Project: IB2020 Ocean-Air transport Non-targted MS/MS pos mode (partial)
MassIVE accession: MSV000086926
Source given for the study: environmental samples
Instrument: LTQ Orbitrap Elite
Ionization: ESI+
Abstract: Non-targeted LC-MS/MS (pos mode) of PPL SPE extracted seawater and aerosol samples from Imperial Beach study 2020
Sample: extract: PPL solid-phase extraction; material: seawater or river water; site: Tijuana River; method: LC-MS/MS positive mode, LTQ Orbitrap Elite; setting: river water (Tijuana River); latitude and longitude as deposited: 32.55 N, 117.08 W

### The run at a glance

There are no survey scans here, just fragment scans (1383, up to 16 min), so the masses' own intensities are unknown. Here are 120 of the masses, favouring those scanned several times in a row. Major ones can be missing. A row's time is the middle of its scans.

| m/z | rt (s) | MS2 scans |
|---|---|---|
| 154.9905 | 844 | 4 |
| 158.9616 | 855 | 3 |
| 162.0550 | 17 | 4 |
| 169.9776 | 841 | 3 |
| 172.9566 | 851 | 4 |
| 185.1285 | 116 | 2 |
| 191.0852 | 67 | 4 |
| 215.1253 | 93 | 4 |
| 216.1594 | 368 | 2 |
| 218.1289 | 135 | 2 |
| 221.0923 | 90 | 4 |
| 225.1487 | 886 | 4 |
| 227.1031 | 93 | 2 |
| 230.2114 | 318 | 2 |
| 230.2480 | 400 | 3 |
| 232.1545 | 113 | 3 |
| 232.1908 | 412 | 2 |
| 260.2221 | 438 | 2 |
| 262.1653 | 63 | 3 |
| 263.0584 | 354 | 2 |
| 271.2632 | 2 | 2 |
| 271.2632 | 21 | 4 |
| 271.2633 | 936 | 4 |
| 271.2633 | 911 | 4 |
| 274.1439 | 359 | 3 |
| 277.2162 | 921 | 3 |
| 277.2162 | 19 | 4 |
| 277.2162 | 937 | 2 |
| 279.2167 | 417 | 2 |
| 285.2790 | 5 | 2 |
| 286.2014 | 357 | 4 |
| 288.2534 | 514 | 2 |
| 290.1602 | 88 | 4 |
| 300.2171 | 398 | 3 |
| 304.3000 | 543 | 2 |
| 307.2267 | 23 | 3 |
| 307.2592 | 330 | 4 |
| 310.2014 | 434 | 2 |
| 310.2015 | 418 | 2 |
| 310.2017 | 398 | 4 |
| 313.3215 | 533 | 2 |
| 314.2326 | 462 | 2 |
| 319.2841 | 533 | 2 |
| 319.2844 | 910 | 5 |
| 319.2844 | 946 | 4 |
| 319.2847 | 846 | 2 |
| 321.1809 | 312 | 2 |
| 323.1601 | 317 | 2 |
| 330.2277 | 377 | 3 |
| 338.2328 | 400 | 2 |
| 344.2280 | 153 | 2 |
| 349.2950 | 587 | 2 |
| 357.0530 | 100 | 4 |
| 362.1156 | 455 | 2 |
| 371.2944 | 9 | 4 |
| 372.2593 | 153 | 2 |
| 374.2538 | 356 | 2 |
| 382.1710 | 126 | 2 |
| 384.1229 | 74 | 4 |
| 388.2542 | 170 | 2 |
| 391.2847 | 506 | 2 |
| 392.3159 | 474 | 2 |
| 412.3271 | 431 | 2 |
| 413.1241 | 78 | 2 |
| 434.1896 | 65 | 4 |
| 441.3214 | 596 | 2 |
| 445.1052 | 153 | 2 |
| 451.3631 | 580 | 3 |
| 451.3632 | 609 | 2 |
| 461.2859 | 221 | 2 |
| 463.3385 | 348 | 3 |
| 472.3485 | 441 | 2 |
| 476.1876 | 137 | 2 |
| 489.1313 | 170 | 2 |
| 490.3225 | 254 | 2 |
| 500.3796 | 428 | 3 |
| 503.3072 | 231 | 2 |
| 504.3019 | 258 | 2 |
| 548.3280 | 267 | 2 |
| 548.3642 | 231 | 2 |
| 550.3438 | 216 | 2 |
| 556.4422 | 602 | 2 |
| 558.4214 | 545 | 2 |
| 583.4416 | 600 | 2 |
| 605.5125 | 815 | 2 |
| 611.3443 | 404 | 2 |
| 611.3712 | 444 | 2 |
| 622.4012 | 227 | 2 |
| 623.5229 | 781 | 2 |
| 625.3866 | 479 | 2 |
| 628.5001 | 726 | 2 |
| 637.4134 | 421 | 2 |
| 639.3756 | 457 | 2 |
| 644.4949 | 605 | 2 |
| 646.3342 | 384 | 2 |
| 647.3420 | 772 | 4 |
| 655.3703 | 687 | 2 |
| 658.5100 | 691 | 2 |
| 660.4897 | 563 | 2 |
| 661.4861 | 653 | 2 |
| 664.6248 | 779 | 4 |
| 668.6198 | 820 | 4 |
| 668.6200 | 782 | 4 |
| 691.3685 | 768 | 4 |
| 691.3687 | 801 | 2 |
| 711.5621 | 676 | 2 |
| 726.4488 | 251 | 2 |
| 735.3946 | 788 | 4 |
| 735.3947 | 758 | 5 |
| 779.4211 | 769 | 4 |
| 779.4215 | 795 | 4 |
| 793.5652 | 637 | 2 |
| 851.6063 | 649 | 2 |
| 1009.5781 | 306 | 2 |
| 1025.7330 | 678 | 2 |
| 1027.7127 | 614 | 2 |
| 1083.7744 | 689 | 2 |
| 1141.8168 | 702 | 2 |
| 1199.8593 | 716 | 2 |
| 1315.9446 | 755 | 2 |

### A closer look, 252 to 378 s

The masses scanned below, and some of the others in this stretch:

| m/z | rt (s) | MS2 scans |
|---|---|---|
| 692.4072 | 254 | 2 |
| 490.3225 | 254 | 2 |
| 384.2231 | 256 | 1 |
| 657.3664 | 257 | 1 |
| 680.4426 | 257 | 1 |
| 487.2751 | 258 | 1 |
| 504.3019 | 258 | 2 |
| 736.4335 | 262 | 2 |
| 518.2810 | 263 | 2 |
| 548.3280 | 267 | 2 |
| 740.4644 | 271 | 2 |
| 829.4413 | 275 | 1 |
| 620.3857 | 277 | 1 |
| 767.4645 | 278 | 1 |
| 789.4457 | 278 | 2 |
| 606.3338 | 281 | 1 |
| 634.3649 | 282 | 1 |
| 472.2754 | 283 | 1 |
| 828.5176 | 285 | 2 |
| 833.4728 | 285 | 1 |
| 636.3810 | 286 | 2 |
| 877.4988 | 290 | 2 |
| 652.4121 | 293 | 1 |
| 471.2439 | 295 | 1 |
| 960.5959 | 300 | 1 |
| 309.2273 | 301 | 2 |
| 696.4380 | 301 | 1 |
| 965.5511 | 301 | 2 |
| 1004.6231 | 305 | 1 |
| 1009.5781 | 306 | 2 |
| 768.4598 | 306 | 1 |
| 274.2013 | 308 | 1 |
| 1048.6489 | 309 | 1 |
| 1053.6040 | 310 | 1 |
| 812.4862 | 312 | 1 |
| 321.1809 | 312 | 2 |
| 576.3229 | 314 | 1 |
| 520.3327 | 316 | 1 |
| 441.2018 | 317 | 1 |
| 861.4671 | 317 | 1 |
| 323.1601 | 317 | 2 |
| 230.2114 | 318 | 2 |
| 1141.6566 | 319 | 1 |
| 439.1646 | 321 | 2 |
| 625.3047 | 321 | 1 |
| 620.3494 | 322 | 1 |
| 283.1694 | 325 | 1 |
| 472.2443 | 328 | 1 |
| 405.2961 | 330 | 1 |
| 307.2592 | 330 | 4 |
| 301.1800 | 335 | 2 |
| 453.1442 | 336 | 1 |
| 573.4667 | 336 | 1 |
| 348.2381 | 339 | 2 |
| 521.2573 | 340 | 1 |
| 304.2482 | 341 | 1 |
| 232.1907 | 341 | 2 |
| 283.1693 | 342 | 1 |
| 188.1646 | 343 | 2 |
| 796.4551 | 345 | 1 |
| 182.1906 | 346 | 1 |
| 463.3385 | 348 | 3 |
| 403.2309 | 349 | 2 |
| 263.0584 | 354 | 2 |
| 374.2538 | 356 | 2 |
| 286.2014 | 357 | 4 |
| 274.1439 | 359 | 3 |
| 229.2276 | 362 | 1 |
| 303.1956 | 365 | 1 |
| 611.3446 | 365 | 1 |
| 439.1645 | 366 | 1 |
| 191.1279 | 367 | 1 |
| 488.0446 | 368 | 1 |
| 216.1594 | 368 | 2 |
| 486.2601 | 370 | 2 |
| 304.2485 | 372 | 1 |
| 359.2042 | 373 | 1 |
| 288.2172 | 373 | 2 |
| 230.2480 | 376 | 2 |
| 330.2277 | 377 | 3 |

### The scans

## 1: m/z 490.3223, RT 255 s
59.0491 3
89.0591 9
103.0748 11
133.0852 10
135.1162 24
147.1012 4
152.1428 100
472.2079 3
Ion formula probably C21H48NO11+.
Peaks:
m/z 89.0591 C4H9O2+
m/z 103.0748 C5H11O2+
m/z 133.0852 C6H13O3+
m/z 135.1162 C10H15+
m/z 147.1012 C7H15O3+
m/z 152.1428 C10H18N+

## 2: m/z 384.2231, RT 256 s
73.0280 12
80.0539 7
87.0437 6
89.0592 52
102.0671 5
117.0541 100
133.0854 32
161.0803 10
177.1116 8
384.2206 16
Ion formula probably C16H34NO9+.
Peaks:
m/z 73.0280 C3H5O2+
m/z 87.0437 C4H7O2+
m/z 89.0592 C4H9O2+
m/z 117.0541 C5H9O3+
m/z 133.0854 C6H13O3+
m/z 161.0803 C7H13O4+
m/z 177.1116 C8H17O4+
m/z 384.2206 C16H34NO9+ precursor
Chance of each structure for C16H30O9 [M+NH4]+:
0.30 CCOC(=O)CCOCCOCCOCCOCCOCC(=O)OC
0.70 something else

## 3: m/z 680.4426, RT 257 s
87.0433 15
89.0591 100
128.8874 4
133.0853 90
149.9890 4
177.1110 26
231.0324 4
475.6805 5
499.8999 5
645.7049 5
By mass alone: 133.0853 C6H13O3+, 89.0591 C4H9O2+, 87.0433 C4H7O2+.

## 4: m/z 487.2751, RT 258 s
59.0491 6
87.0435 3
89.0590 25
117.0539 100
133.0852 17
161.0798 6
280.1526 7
[M+H]+ of C21H42O12; best candidate, uncertain: COC(=O)COCCOCCOCCOCCOCCOCCOCCOCCOCCO. Likely class: Carboxylic acids and derivatives.
Peaks:
m/z 59.0491 C3H7O+
m/z 89.0590 C4H9O2+
m/z 117.0539 C5H9O3+
m/z 133.0852 C6H13O3+
m/z 161.0798 C7H13O4+
Chance of each structure for C21H42O12 [M+H]+:
0.62 COC(=O)COCCOCCOCCOCCOCCOCCOCCOCCOCCO
0.07 O=C(O)CCOCCOCCOCCOCCOCCOCCOCCOCCOCCO
0.31 something else

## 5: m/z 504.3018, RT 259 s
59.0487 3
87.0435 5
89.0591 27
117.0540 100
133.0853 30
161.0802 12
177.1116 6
Appears at about the same time as scan 4, and the two masses fit one molecule, C21H42O12, as [M+H]+ there and [M+NH4]+ here. [M+NH4]+ of C21H42O12, probably COC(=O)COCCOCCOCCOCCOCCOCCOCCOCCOCCO.
Peaks:
m/z 87.0435 C4H7O2+
m/z 89.0591 C4H9O2+ (*CCOCCO)
m/z 117.0540 C5H9O3+
m/z 133.0853 C6H13O3+ (*CCOCCOCCO)
m/z 161.0802 C7H13O4+
m/z 177.1116 C8H17O4+ (*CCOCCOCCOCCO)
Chance of each structure for C21H42O12 [M+NH4]+:
0.79 COC(=O)COCCOCCOCCOCCOCCOCCOCCOCCOCCO
0.21 something else

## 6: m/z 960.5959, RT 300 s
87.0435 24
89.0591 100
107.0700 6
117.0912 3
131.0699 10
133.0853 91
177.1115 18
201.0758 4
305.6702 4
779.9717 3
[M+NH4]+ of C42H86O22, probably OCCOCCOCCOCCOCCOCCOCCOCCOCCOCCOCCOCCOCCOCCOCCOCCOCCOCCOCCOCCOCCO.
Peaks:
m/z 87.0435 C4H7O2+
m/z 89.0591 C4H9O2+ (*CCOCCO)
m/z 107.0700 C4H11O3+ (*OCCOCCO)
m/z 131.0699 C6H11O3+
m/z 133.0853 C6H13O3+ (*CCOCCOCCO)
m/z 177.1115 C8H17O4+ (*CCOCCOCCOCCO)
m/z 201.0758 C9H13O5+
Chance of each structure for C42H86O22 [M+NH4]+:
0.76 OCCOCCOCCOCCOCCOCCOCCOCCOCCOCCOCCOCCOCCOCCOCCOCCOCCOCCOCCOCCOCCO
0.24 something else

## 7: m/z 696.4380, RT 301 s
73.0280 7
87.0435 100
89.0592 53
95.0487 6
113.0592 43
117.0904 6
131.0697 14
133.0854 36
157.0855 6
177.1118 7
[M+NH4]+ of C30H62O16; best candidate, uncertain: HO-PEG15-OH, OCCOCCOCCOCCOCCOCCOCCOCCOCCOCCOCCOCCOCCOCCOCCO.
Peaks:
m/z 73.0280 C3H5O2+
m/z 87.0435 C4H7O2+
m/z 89.0592 C4H9O2+
m/z 95.0487 C6H7O+
m/z 113.0592 C6H9O2+
m/z 117.0904 C6H13O2+
m/z 131.0697 C6H11O3+
m/z 133.0854 C6H13O3+
m/z 157.0855 C8H13O3+
m/z 177.1118 C8H17O4+
Chance of each structure for C30H62O16 [M+NH4]+:
0.54 HO-PEG15-OH, OCCOCCOCCOCCOCCOCCOCCOCCOCCOCCOCCOCCOCCOCCOCCO
0.03 COC(COCCOCCOCCOCCOCCOCCOCCOCCOCCOCCOCCOCCOCCO)OC (in silico)
0.43 something else

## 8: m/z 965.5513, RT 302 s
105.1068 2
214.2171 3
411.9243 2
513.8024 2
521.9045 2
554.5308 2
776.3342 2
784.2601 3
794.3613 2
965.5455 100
Comes out with scan 6, and the two masses fit one molecule, C42H86O22, as [M+NH4]+ there and [M+Na]+ here. That would make the ion C42H86NaO22+.

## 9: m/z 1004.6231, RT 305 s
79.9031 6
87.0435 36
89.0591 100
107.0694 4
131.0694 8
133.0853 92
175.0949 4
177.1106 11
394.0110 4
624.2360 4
[M+NH4]+ of C44H90O23, probably OCCOCCOCCOCCOCCOCCOCCOCCOCCOCCOCCOCCOCCOCCOCCOCCOCCOCCOCCOCCOCCOCCO. Likely class: Organooxygen compounds.
Peaks:
m/z 87.0435 C4H7O2+
m/z 89.0591 C4H9O2+ (*CCOCCO)
m/z 107.0694 C4H11O3+ (*OCCOCCO)
m/z 131.0694 C6H11O3+
m/z 133.0853 C6H13O3+ (*CCOCCOCCO)
m/z 175.0949 C8H15O4+
m/z 177.1106 C8H17O4+ (*CCOCCOCCOCCO)
Chance of each structure for C44H90O23 [M+NH4]+:
0.73 OCCOCCOCCOCCOCCOCCOCCOCCOCCOCCOCCOCCOCCOCCOCCOCCOCCOCCOCCOCCOCCOCCO
0.27 something else

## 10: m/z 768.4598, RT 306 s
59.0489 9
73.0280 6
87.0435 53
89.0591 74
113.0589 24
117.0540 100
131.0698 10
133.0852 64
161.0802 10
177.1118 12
[M+NH4]+ of C33H66O18; best candidate, uncertain: COC(=O)COCCOCCOCCOCCOCCOCCOCCOCCOCCOCCOCCOCCOCCOCCOCCO.
Peaks:
m/z 59.0489 C3H7O+
m/z 73.0280 C3H5O2+
m/z 87.0435 C4H7O2+
m/z 89.0591 C4H9O2+
m/z 113.0589 C6H9O2+
m/z 117.0540 C5H9O3+
m/z 131.0698 C6H11O3+
m/z 133.0852 C6H13O3+
m/z 161.0802 C7H13O4+
m/z 177.1118 C8H17O4+
Chance of each structure for C33H66O18 [M+NH4]+:
0.51 COC(=O)COCCOCCOCCOCCOCCOCCOCCOCCOCCOCCOCCOCCOCCOCCOCCO
0.09 O=C(O)CCOCCOCCOCCOCCOCCOCCOCCOCCOCCOCCOCCOCCOCCOCCOCCO
0.40 something else

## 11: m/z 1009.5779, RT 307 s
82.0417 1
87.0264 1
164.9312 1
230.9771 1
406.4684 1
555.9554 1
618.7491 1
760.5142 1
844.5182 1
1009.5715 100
Comes out with scan 9, and the two masses fit one molecule, C44H90O23, as [M+NH4]+ there and [M+Na]+ here. That would make the ion C44H90NaO23+.

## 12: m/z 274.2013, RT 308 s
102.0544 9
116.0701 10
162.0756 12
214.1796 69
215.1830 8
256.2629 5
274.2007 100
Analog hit: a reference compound | CCCCCCCCNC(CC(=O)O)C(=O)O | [M+H]+ | delta +28.0313 | +C2H4. That gives C14H27NO4 ([M+H]+). The formula is firmer than the structure.
Peaks:
m/z 102.0544 C4H8NO2+
m/z 116.0701 C5H10NO2+
m/z 162.0756 C6H12NO4+
m/z 214.1796 C12H24NO2+ (C2H4O2 lost)
m/z 274.2007 C14H28NO4+ precursor

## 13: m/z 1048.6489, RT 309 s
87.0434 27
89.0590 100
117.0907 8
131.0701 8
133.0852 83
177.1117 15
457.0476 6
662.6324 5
[M+NH4]+ of C46H94O24; best candidate, uncertain: OCCOCCOCCOCCOCCOCCOCCOCCOCCOCCOCCOCCOCCOCCOCCOCCOCCOCCOCCOCCOCCOCCOCCO.
Peaks:
m/z 87.0434 C4H7O2+
m/z 89.0590 C4H9O2+
m/z 117.0907 C6H13O2+
m/z 131.0701 C6H11O3+
m/z 133.0852 C6H13O3+
m/z 177.1117 C8H17O4+
Chance of each structure for C46H94O24 [M+NH4]+:
0.67 OCCOCCOCCOCCOCCOCCOCCOCCOCCOCCOCCOCCOCCOCCOCCOCCOCCOCCOCCOCCOCCOCCOCCO
0.33 something else

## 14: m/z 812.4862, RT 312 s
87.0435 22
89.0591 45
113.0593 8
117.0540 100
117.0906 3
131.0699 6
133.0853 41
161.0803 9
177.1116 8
[M+NH4]+ of C35H70O19; best candidate, uncertain: COC(=O)COCCOCCOCCOCCOCCOCCOCCOCCOCCOCCOCCOCCOCCOCCOCCOCCO. Likely class: Carboxylic acids and derivatives.
Peaks:
m/z 87.0435 C4H7O2+
m/z 89.0591 C4H9O2+
m/z 113.0593 C6H9O2+
m/z 117.0540 C5H9O3+
m/z 131.0699 C6H11O3+
m/z 133.0853 C6H13O3+
m/z 161.0803 C7H13O4+
m/z 177.1116 C8H17O4+
Chance of each structure for C35H70O19 [M+NH4]+:
0.64 COC(=O)COCCOCCOCCOCCOCCOCCOCCOCCOCCOCCOCCOCCOCCOCCOCCOCCO
0.04 O=C(O)CCOCCOCCOCCOCCOCCOCCOCCOCCOCCOCCOCCOCCOCCOCCOCCOCCO
0.32 something else

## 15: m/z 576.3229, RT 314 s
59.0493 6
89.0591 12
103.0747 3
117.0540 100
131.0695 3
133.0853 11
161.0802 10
C24H50NO14+; most likely C24H46O14 as [M+NH4]+. No structure assigned.
Peaks:
m/z 59.0493 C3H7O+
m/z 89.0591 C4H9O2+
m/z 117.0540 C5H9O3+
m/z 133.0853 C6H13O3+
m/z 161.0802 C7H13O4+
Chance of each structure for C24H46O14 [M+NH4]+:
0.24 O=C(O)CCOCCOCCOCCOCCOCCOCCOCCOCCOCCOCCC(=O)O
0.22 COC(=O)COCCOCCOCCOCCOCCOCCOCCOCCOCCOCC(=O)OC
0.54 something else

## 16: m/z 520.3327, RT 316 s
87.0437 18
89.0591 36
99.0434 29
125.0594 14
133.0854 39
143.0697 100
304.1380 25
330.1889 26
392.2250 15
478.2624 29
C22H50NO12+; most likely C22H46O12 as [M+NH4]+. No structure assigned.
Peaks:
m/z 87.0437 C4H7O2+
m/z 89.0591 C4H9O2+
m/z 99.0434 C5H7O2+
m/z 125.0594 C7H9O2+
m/z 133.0854 C6H13O3+
m/z 143.0697 C7H11O3+
Chance of each structure for C22H46O12 [M+NH4]+:
0.10 undecaethylene glycol, OCCOCCOCCOCCOCCOCCOCCOCCOCCOCCOCCO
0.90 something else

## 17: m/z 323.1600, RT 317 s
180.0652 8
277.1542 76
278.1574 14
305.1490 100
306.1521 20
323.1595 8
C16H23N2O5+; most likely C16H22N2O5 as [M+H]+. No structure assigned.
Peaks:
m/z 180.0652 C9H10NO3+
m/z 277.1542 C15H21N2O3+ (CH2O2 lost)
m/z 305.1490 C16H21N2O4+ (H2O lost)
m/z 323.1595 C16H23N2O5+ precursor

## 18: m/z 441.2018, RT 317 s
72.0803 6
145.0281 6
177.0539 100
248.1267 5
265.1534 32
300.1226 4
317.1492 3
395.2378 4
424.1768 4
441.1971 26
C24H29N2O6+; most likely C24H28N2O6 as [M+H]+. No structure assigned. Likely class: Cinnamic acids and derivatives.
Peaks:
m/z 72.0803 C4H10N+
m/z 145.0281 C9H5O2+
m/z 177.0539 C10H9O3+
m/z 248.1267 C14H18NO3+
m/z 265.1534 C14H21N2O3+
m/z 300.1226 C17H18NO4+
m/z 441.1971 C24H29N2O6+ precursor

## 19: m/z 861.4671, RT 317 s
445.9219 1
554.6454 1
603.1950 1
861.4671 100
Ion formula probably C37H74NaO20+. This ion alone may not settle the call.

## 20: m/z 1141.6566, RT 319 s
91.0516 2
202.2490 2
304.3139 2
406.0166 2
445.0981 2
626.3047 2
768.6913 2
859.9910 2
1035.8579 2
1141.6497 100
Ion formula probably C52H101O26+. This ion alone may not settle the call.

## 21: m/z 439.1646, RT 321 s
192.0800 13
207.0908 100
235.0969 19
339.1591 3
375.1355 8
[M+H]+ of C22H23ClN6O2; a weak lead is CC(O)CCc1nc(Cl)c(CO)n1Cc1ccc(-c2ccccc2-c2nn[nH]n2)cc1 or something close to it.
Peaks:
m/z 192.0800 C14H10N+
m/z 207.0908 C14H11N2+
m/z 235.0969 C14H11N4+
Chance of each structure for C22H23ClN6O2 [M+H]+:
0.41 CC(O)CCc1nc(Cl)c(CO)n1Cc1ccc(-c2ccccc2-c2nn[nH]n2)cc1
0.06 CCCC(O)c1nc(Cl)c(CO)n1Cc1ccc(-c2ccccc2-c2nn[nH]n2)cc1
0.53 something else

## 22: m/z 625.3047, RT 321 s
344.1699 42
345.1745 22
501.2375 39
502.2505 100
The ion is C26H50NaO15+. This ion alone may not settle the call.

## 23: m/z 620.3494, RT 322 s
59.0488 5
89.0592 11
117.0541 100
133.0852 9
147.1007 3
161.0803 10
C26H54NO15+; most likely C26H50O15 as [M+NH4]+. No structure assigned.
Peaks:
m/z 59.0488 C3H7O+
m/z 89.0592 C4H9O2+
m/z 117.0541 C5H9O3+
m/z 133.0852 C6H13O3+
m/z 161.0803 C7H13O4+
Chance of each structure for C26H50O15 [M+NH4]+:
0.45 COC(=O)COCCOCCOCCOCCOCCOCCOCCOCCOCCOCCOCC(=O)OC
0.24 O=C(O)CCOCCOCCOCCOCCOCCOCCOCCOCCOCCOCCOCCC(=O)O
0.31 something else

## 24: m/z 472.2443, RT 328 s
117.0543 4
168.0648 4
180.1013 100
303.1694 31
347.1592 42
Tentative formulas, best first: C25H34N3O6+, score 0.63. The first would be C25H33N3O6 as [M+H]+. Under C25H34N3O6+: assigned ions: 347.1592 C18H23N2O5+, 303.1694 C17H23N2O3+, 180.1013 C10H14NO2+, 117.0543 C5H9O3+.

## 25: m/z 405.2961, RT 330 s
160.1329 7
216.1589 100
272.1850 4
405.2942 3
Ion formula probably C20H41N2O6+.
Peaks:
m/z 160.1329 C8H18NO2+
m/z 216.1589 C11H22NO3+
m/z 272.1850 C14H26NO4+
m/z 405.2942 C20H41N2O6+ precursor

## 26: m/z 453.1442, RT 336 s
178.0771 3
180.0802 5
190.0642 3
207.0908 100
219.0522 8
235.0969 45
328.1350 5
C22H22ClN6O3+; most likely C22H21ClN6O3 as [M+H]+. No structure assigned.
Peaks:
m/z 180.0802 C13H10N+
m/z 207.0908 C14H11N2+
m/z 219.0522 C8H12ClN2O3+
m/z 235.0969 C14H11N4+
Chance of each structure for C22H21ClN6O3 [M+H]+:
0.09 CC(O)CCc1nc(Cl)c(C(=O)O)n1Cc1ccc(-c2ccccc2-c2nn[nH]n2)cc1 (in silico)
0.03 CCCC(O)c1nc(Cl)c(C(=O)O)n1Cc1ccc(-c2ccccc2-c2nn[nH]n2)cc1 (in silico)
0.88 something else

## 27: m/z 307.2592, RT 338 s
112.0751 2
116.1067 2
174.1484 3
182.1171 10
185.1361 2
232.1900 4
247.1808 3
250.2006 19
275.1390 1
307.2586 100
C15H35N2O4+; most likely C15H34N2O4 as [M+H]+. No structure assigned.
Peaks:
m/z 112.0751 C6H10NO+
m/z 116.1067 C6H14NO+
m/z 174.1484 C9H20NO2+
m/z 232.1900 C12H26NO3+ (C3H9NO lost)
m/z 250.2006 C12H28NO4+ (C3H7N lost)
m/z 307.2586 C15H35N2O4+ precursor
Chance of each structure for C15H34N2O4 [M+H]+:
0.10 CC(N)COCC(C)OCC(C)OCC(C)OCC(C)N
0.09 NCCCOCCCOCCCOCCCOCCCN (in silico)
0.81 something else

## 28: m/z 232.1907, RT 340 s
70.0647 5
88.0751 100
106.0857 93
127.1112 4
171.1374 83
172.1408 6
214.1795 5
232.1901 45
The ion is C12H26NO3+.
Peaks:
m/z 70.0647 C4H8N+
m/z 88.0751 C4H10NO+
m/z 106.0857 C4H12NO2+
m/z 127.1112 C8H15O+
m/z 171.1374 C10H19O2+ (C2H7NO lost)
m/z 214.1795 C12H24NO2+ (H2O lost)
m/z 232.1901 C12H26NO3+ precursor

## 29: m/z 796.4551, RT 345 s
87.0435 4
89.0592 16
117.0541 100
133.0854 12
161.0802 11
C34H70NO19+; most likely C34H66O19 as [M+NH4]+. No structure assigned.
Peaks:
m/z 87.0435 C4H7O2+
m/z 89.0592 C4H9O2+
m/z 117.0541 C5H9O3+
m/z 133.0854 C6H13O3+
m/z 161.0802 C7H13O4+
Chance of each structure for C34H66O19 [M+NH4]+:
0.49 COC(=O)COCCOCCOCCOCCOCCOCCOCCOCCOCCOCCOCCOCCOCCOCCOCC(=O)OC
0.13 O=C(O)CCOCCOCCOCCOCCOCCOCCOCCOCCOCCOCCOCCOCCOCCOCCOCCC(=O)O
0.38 something else

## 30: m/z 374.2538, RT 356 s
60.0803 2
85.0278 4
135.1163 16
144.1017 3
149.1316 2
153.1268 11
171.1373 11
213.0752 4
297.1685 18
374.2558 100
Tentative formulas, best first: C19H36NO6+, score 0.76. Under C19H36NO6+: assigned product ions: 297.1685 C16H25O5+, 171.1373 C10H19O2+, 153.1268 C10H17O+, 149.1316 C11H17+, 144.1017 C7H14NO2+, 135.1163 C10H15+, 85.0278 C4H5O2+, 60.0803 C3H10N+.

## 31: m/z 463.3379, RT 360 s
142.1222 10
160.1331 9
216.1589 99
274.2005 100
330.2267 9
Tentative formulas, best first: C23H47N2O7+, score 0.84. Under C23H47N2O7+: assigned product ions: 330.2267 C17H32NO5+, 274.2005 C14H28NO4+, 216.1589 C11H22NO3+, 160.1331 C8H18NO2+, 142.1222 C8H16NO+.

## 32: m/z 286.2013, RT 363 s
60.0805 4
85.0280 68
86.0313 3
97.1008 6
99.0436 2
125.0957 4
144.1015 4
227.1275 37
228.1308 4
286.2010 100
The ion is C15H28NO4+.
Peaks:
m/z 60.0805 C3H10N+
m/z 85.0280 C4H5O2+
m/z 97.1008 C7H13+
m/z 125.0957 C8H13O+
m/z 144.1015 C7H14NO2+
m/z 227.1275 C12H19O4+ (C3H9N lost)
m/z 286.2010 C15H28NO4+ precursor

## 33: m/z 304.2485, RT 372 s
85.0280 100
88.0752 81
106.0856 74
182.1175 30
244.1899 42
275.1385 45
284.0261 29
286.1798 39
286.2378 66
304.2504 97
C16H34NO4+; most likely C16H33NO4 as [M+H]+. No structure assigned.

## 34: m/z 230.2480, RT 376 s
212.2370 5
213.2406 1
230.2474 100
C14H32NO+; most likely C14H31NO as [M+H]+. No structure assigned.
Peaks:
m/z 212.2370 C14H30N+ (H2O lost)
m/z 230.2474 C14H32NO+ precursor

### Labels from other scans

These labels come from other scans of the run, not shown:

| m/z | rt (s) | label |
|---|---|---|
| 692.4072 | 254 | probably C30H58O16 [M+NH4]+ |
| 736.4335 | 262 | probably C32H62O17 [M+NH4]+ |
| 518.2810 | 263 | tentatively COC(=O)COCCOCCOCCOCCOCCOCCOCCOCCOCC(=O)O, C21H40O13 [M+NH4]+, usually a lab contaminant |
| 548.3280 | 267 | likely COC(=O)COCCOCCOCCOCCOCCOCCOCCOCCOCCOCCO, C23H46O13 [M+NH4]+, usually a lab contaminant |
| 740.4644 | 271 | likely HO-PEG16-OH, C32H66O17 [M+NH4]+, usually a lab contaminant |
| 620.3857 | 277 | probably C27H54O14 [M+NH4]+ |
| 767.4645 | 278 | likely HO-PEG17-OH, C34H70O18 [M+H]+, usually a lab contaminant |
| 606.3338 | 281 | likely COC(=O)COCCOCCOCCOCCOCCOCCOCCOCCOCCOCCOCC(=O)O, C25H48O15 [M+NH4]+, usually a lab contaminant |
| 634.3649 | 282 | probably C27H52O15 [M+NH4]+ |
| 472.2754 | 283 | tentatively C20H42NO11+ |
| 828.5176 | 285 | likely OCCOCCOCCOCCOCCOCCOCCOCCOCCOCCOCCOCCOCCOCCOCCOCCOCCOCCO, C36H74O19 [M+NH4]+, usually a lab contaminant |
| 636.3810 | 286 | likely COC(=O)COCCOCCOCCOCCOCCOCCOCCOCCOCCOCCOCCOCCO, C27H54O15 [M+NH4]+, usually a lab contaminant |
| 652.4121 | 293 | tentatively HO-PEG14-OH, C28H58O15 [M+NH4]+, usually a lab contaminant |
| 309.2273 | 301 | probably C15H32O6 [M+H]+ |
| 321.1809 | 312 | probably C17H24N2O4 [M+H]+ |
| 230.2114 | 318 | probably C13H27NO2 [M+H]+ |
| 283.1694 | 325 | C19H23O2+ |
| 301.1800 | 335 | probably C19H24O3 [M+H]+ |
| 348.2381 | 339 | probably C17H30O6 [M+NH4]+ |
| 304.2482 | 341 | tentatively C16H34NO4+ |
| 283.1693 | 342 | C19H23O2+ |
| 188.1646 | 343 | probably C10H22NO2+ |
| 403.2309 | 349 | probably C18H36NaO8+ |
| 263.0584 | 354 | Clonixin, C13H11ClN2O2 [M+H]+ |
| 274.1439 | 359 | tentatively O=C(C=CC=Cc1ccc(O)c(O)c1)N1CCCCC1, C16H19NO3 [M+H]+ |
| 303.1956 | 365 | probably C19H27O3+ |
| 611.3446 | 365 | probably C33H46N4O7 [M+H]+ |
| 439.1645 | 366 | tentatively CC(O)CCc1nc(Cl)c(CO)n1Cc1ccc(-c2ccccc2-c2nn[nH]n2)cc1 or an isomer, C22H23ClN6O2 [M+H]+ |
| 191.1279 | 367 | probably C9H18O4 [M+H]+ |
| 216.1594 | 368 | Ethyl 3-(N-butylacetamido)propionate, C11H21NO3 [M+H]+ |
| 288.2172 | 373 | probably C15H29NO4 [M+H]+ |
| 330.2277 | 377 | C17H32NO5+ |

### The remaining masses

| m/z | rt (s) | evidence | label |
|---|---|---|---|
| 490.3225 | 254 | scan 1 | tentatively C21H48NO11+ |
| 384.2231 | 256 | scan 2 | tentatively C16H34NO9+ |
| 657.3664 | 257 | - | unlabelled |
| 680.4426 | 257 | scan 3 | unlabelled |
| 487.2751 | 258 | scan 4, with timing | probably [M+H]+ of the molecule that gives 504.3019 (likely COC(=O)COCCOCCOCCOCCOCCOCCOCCOCCOCCO), usually a lab contaminant |
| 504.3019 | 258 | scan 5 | likely COC(=O)COCCOCCOCCOCCOCCOCCOCCOCCOCCO, C21H42O12 [M+NH4]+, usually a lab contaminant |
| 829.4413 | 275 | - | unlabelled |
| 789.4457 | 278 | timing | probably [M+Na]+ of the molecule that gives 767.4645 (likely HO-PEG17-OH), usually a lab contaminant |
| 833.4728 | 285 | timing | probably [M+Na]+ of the molecule that gives 828.5176 (C36H74O19), usually a lab contaminant |
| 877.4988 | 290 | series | likely an ethoxylated polymer, one of a series 44.026 Da apart in neutral mass |
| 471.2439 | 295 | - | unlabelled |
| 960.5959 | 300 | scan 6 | likely OCCOCCOCCOCCOCCOCCOCCOCCOCCOCCOCCOCCOCCOCCOCCOCCOCCOCCOCCOCCOCCO, C42H86O22 [M+NH4]+, usually a lab contaminant |
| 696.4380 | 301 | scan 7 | tentatively HO-PEG15-OH, C30H62O16 [M+NH4]+, usually a lab contaminant |
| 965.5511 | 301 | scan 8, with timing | probably [M+Na]+ of the molecule that gives 960.5959 (C42H86O22), usually a lab contaminant |
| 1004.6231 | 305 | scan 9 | likely OCCOCCOCCOCCOCCOCCOCCOCCOCCOCCOCCOCCOCCOCCOCCOCCOCCOCCOCCOCCOCCOCCO, C44H90O23 [M+NH4]+, usually a lab contaminant |
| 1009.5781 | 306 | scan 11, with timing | probably [M+Na]+ of the molecule that gives 1004.6231 (C44H90O23), usually a lab contaminant |
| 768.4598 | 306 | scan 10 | tentatively COC(=O)COCCOCCOCCOCCOCCOCCOCCOCCOCCOCCOCCOCCOCCOCCOCCO, C33H66O18 [M+NH4]+, usually a lab contaminant |
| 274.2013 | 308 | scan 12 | probably C14H27NO4 [M+H]+ |
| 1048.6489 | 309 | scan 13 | tentatively OCCOCCOCCOCCOCCOCCOCCOCCOCCOCCOCCOCCOCCOCCOCCOCCOCCOCCOCCOCCOCCOCCOCCO, C46H94O24 [M+NH4]+, usually a lab contaminant |
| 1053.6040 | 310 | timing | probably [M+Na]+ of the molecule that gives 1048.6489 (C46H94O24), usually a lab contaminant |
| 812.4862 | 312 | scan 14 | tentatively COC(=O)COCCOCCOCCOCCOCCOCCOCCOCCOCCOCCOCCOCCOCCOCCOCCOCCO, C35H70O19 [M+NH4]+, usually a lab contaminant |
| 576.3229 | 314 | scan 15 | probably C24H46O14 [M+NH4]+ |
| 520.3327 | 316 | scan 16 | probably C22H46O12 [M+NH4]+ |
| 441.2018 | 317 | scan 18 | probably C24H28N2O6 [M+H]+ |
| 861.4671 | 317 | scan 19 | tentatively C37H74NaO20+ |
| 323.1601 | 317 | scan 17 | probably C16H22N2O5 [M+H]+ |
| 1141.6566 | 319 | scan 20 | tentatively C52H101O26+ |
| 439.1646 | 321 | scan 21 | tentatively CC(O)CCc1nc(Cl)c(CO)n1Cc1ccc(-c2ccccc2-c2nn[nH]n2)cc1 or an isomer, C22H23ClN6O2 [M+H]+ |
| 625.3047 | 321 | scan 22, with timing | probably [M+Na]+ of the molecule that gives 620.3494 (C26H50O15) |
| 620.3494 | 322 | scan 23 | probably C26H50O15 [M+NH4]+ |
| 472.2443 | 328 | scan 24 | unlabelled |
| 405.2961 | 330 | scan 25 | tentatively C20H41N2O6+ |
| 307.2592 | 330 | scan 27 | probably C15H34N2O4 [M+H]+ |
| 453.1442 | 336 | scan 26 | probably C22H21ClN6O3 [M+H]+ |
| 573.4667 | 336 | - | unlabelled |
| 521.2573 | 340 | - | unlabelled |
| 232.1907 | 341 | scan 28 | C12H26NO3+ |
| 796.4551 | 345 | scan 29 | probably C34H66O19 [M+NH4]+ |
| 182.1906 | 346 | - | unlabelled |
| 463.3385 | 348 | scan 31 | unlabelled |
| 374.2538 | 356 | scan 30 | unlabelled |
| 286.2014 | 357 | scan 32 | C15H28NO4+ |
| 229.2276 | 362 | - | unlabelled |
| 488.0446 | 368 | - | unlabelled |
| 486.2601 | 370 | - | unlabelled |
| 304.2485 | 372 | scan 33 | probably C16H33NO4 [M+H]+ |
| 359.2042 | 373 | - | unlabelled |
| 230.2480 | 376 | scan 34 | probably C14H31NO [M+H]+ |

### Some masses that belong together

- At 258 s, 2 masses probably come from one molecule, likely COC(=O)COCCOCCOCCOCCOCCOCCOCCOCCOCCO (C21H42O12), usually a lab contaminant: 504.3019 [M+NH4]+ and 487.2751 [M+H]+.
- At 278 s, 2 masses probably come from one molecule, likely HO-PEG17-OH (C34H70O18), usually a lab contaminant: 767.4645 [M+H]+ and 789.4457 [M+Na]+.
- At 285 s, 2 masses probably come from one molecule, likely OCCOCCOCCOCCOCCOCCOCCOCCOCCOCCOCCOCCOCCOCCOCCOCCOCCOCCO (C36H74O19), usually a lab contaminant: 828.5176 [M+NH4]+ and 833.4728 [M+Na]+.
- At 300 s, 2 masses probably come from one molecule, likely OCCOCCOCCOCCOCCOCCOCCOCCOCCOCCOCCOCCOCCOCCOCCOCCOCCOCCOCCOCCOCCO (C42H86O22), usually a lab contaminant: 960.5959 [M+NH4]+ and 965.5511 [M+Na]+.
- At 305 s, 2 masses probably come from one molecule, likely OCCOCCOCCOCCOCCOCCOCCOCCOCCOCCOCCOCCOCCOCCOCCOCCOCCOCCOCCOCCOCCOCCO (C44H90O23), usually a lab contaminant: 1004.6231 [M+NH4]+ and 1009.5781 [M+Na]+.
- At 309 s, 2 masses probably come from one molecule, tentatively OCCOCCOCCOCCOCCOCCOCCOCCOCCOCCOCCOCCOCCOCCOCCOCCOCCOCCOCCOCCOCCOCCOCCO (C46H94O24), usually a lab contaminant: 1048.6489 [M+NH4]+ and 1053.6040 [M+Na]+.
- At 322 s, 2 masses probably come from one molecule, C26H50O15: 620.3494 [M+NH4]+ and 625.3047 [M+Na]+.